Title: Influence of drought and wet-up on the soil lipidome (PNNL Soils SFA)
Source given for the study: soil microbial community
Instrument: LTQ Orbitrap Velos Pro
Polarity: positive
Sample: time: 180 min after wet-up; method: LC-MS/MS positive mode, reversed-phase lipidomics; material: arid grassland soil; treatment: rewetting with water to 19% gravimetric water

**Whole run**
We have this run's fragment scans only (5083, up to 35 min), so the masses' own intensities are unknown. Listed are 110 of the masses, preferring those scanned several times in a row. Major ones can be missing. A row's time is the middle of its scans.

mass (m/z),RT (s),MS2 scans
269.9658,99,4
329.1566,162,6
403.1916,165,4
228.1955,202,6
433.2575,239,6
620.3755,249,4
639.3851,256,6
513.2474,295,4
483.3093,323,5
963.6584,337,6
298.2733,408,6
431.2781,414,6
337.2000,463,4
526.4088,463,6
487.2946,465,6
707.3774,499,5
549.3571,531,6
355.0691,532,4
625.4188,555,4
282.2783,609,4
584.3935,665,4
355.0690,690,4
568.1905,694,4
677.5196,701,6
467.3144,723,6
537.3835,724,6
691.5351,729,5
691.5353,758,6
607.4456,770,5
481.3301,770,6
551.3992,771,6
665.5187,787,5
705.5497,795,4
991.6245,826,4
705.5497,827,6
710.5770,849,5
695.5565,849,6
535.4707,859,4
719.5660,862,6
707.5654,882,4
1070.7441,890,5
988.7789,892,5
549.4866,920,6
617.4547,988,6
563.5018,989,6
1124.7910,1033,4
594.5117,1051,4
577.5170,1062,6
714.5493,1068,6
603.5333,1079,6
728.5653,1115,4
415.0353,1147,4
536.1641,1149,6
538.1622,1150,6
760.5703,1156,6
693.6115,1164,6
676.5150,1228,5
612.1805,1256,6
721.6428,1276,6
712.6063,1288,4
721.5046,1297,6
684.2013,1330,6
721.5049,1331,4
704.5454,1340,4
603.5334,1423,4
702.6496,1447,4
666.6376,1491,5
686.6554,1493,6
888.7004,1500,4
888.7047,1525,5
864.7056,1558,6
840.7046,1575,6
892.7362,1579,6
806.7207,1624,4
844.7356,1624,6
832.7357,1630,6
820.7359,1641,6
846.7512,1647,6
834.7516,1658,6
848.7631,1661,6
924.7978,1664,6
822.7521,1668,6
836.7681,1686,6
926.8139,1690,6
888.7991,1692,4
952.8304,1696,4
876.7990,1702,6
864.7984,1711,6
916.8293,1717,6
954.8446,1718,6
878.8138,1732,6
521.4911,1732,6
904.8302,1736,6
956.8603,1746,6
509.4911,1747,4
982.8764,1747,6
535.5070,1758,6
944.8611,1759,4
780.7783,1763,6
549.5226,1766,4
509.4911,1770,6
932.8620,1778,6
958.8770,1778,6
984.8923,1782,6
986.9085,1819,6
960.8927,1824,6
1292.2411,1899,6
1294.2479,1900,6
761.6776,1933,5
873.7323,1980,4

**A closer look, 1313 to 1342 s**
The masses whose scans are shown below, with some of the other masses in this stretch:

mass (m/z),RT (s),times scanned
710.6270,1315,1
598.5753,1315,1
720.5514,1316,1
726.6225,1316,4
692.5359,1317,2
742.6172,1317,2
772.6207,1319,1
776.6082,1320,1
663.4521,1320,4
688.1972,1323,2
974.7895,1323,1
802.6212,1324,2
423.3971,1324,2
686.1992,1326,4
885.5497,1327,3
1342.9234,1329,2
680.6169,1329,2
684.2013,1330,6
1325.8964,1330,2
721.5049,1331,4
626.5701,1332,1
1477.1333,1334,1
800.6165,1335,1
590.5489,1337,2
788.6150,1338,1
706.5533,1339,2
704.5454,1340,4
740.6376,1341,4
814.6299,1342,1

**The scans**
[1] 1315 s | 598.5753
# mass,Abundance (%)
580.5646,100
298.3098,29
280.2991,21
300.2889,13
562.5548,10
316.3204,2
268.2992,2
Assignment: A weak lead: Cer 37:0;O3, C37H75NO4, [M+H]+. Confidence 0.60.
Peak formulas, by exact mass:
580.5646 C37H74NO3+ (H2O lost)
562.5548 C37H72NO2+ (2 H2O lost)
300.2889 C18H38NO2+
298.3098 C19H40NO+
280.2991 C19H38N+

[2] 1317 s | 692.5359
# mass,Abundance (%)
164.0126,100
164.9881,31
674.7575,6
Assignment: Ranked ion formulas (unconfirmed): C41H75NO5P+ 0.20.

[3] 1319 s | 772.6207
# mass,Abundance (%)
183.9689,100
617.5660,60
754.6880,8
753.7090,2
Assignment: Tentative composition C44H87NO7P+. A better scan would help confirm this. Some main peaks are unassigned, so the spectrum may be mixed.

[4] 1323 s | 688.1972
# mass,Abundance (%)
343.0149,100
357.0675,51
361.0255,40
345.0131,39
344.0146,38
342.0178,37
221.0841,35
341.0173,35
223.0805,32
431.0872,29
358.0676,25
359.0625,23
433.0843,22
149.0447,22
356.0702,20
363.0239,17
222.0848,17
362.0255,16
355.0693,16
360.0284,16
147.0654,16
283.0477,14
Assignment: Ranked ion formulas (unconfirmed): C34H35NNaO13+ 0.13.

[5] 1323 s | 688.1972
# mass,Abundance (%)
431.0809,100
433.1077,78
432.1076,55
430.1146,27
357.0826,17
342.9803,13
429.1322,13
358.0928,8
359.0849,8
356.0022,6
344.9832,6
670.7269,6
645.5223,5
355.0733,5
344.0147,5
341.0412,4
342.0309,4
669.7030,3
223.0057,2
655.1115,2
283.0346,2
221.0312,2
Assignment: Ranked ion formulas (unconfirmed): C34H35NNaO13+ 0.11.

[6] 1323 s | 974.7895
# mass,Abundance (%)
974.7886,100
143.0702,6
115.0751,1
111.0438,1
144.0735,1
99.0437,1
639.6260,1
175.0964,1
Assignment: Fragments with one fitting formula: 143.0702 C7H11O3+, 115.0751 C6H11O2+, 111.0438 C6H7O2+.

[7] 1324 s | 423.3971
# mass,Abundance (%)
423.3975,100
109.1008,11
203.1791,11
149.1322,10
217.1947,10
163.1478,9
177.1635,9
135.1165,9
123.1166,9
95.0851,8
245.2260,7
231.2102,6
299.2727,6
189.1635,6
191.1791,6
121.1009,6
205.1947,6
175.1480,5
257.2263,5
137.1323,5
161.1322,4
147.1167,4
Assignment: Tentative composition C31H51+. Confidence 0.81.
Peak formulas, by exact mass:
423.3975 precursor
299.2727 C22H35+
257.2263 C19H29+
245.2260 C18H29+
231.2102 C17H27+
217.1947 C16H25+
205.1947 C15H25+
203.1791 C15H23+
191.1791 C14H23+
189.1635 C14H21+
177.1635 C13H21+
175.1480 C13H19+
163.1478 C12H19+
161.1322 C12H17+
149.1322 C11H17+
147.1167 C11H15+
137.1323 C10H17+
135.1165 C10H15+
123.1166 C9H15+
121.1009 C9H13+
109.1008 C8H13+
95.0851 C7H11+

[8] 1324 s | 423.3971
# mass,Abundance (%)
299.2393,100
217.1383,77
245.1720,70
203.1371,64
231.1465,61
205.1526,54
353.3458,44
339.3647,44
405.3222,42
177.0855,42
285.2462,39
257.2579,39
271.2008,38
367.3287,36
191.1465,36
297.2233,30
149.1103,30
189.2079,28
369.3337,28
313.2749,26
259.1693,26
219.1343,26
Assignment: Tentative composition C31H51+. A better scan would help confirm this. Some main peaks are unassigned, so the spectrum may be mixed.

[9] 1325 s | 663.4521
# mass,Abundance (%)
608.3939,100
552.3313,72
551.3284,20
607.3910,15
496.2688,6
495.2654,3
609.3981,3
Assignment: C42H64O4P+; most likely C42H63O4P as [M+H]+. No structure assigned.

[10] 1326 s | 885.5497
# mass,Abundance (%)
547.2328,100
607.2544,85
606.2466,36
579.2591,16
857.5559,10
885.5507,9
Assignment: Tentatively Pheophytin-b, C=Cc1c(C)c2cc3nc(c4c5[nH]c(cc6nc(cc1[nH]2)C(C=O)=C6CC)c(C)c5C(=O)C4C(=O)OC)C(CCC(=O)OCC=C(C)CCCC(C)CCCC(C)CCCC(C)C)C3C or a related isomer (C55H72N4O6, [M+H]+). Confidence 0.67.
Peak formulas, by exact mass:
885.5507 precursor
857.5559 C54H73N4O5+ (CO lost)
607.2544 C35H35N4O6+
606.2466 C35H34N4O6+•
579.2591 C34H35N4O5+
547.2328 C33H31N4O4+

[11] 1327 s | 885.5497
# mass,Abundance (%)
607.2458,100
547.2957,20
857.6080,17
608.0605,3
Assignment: C55H73N4O6+; most likely C55H72N4O6 as [M+H]+. No structure assigned. Some main peaks are unassigned, so the spectrum may be mixed.

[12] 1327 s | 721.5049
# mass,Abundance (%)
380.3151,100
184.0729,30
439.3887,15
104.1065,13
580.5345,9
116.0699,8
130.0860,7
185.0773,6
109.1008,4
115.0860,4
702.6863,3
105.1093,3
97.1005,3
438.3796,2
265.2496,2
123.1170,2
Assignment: Fragments with one fitting formula: 130.0860 C6H12NO2+, 116.0699 C5H10NO2+, 104.1065 C5H14NO+.

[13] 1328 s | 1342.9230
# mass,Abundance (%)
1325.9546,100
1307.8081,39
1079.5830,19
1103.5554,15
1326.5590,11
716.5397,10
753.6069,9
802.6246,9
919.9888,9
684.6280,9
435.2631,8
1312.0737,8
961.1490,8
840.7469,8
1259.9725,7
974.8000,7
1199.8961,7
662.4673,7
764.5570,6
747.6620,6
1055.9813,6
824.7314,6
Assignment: Tentative composition C84H130NO8P2+. This ion alone may not settle the call. Some main peaks are unassigned, so the spectrum may be mixed.

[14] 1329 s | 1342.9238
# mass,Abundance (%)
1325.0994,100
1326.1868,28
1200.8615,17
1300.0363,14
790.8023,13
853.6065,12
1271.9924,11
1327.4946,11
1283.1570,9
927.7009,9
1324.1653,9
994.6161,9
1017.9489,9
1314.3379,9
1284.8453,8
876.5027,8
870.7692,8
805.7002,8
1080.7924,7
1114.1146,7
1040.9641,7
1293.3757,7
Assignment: Tentative composition C84H130NO8P2+. This ion alone may not settle the call. Some main peaks are unassigned, so the spectrum may be mixed.

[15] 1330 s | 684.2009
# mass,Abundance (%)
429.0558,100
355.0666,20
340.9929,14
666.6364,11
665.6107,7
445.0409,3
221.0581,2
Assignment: Likely siloxane background ion. A better scan would help confirm this. Confidence 0.93.

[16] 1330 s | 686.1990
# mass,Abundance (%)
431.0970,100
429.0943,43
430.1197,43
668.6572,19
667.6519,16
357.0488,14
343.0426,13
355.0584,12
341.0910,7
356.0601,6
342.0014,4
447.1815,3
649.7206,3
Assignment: Likely siloxane background ion. A better scan would help confirm this. Confidence 0.93.

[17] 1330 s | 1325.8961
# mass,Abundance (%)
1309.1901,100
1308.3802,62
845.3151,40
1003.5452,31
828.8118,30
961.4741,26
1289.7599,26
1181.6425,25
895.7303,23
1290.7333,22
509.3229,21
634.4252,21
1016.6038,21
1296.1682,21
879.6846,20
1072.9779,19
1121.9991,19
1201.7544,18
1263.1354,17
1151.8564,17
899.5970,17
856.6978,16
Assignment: Tentative composition C84H127O8P2+. This ion alone may not settle the call. Some main peaks are unassigned, so the spectrum may be mixed.

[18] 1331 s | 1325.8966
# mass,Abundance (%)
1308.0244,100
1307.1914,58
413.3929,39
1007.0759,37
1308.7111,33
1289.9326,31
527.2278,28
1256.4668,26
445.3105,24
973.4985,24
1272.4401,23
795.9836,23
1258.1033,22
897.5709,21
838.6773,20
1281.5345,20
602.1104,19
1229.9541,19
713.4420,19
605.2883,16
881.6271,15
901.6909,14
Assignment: Tentative composition C84H127O8P2+. This ion alone may not settle the call.

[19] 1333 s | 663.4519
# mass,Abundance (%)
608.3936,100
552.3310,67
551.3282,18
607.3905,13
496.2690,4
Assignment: C42H64O4P+; most likely C42H63O4P as [M+H]+. No structure assigned.

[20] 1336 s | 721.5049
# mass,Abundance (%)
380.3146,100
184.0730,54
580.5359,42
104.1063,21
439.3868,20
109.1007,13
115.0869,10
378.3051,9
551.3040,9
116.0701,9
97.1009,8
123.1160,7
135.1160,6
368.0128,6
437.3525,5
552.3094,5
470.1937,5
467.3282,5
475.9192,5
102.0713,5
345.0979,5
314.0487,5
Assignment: Fragments with one fitting formula: 135.1160 C10H15+, 123.1160 C9H15+, 116.0701 C5H10NO2+, 115.0869 C5H11N2O+, 109.1007 C8H13+, 104.1063 C5H14NO+, 97.1009 C7H13+.

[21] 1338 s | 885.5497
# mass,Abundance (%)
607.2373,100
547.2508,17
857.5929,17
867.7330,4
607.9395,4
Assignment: Tentative composition C55H73N4O6+. A better scan would help confirm this. Some main peaks are unassigned, so the spectrum may be mixed.

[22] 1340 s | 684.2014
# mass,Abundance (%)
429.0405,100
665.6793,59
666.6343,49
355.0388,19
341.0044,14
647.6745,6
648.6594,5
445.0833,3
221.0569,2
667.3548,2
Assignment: Likely siloxane background ion. A better scan would help confirm this. Confidence 0.93.

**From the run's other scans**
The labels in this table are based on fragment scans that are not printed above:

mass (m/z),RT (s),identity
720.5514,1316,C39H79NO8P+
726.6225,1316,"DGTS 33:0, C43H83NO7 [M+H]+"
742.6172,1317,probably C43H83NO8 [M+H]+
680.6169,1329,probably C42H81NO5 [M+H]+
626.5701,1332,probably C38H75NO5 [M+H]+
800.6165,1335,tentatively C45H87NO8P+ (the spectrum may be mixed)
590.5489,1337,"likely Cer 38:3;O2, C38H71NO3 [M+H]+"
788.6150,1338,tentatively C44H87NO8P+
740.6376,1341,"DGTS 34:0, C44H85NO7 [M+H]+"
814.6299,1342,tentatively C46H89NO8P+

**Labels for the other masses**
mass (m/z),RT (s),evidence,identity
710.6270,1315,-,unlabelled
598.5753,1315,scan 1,"tentatively Cer 37:0;O3, C37H75NO4 [M+H]+"
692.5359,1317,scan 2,unlabelled
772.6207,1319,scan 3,tentatively C44H87NO7P+ (the spectrum may be mixed)
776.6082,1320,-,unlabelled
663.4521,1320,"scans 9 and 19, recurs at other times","probably C42H63O4P [M+H]+ (perhaps background, or a peak's tail)"
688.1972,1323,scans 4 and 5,unlabelled
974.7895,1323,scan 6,unlabelled
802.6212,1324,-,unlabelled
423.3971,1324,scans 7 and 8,tentatively C31H51+
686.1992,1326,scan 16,probably a siloxane background ion
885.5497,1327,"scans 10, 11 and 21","tentatively Pheophytin-b or an isomer, C55H72N4O6 [M+H]+"
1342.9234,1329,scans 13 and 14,tentatively C84H130NO8P2+ (the spectrum may be mixed)
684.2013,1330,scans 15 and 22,probably a siloxane background ion
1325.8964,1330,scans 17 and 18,tentatively C84H127O8P2+ (the spectrum may be mixed)
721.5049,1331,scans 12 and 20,unlabelled
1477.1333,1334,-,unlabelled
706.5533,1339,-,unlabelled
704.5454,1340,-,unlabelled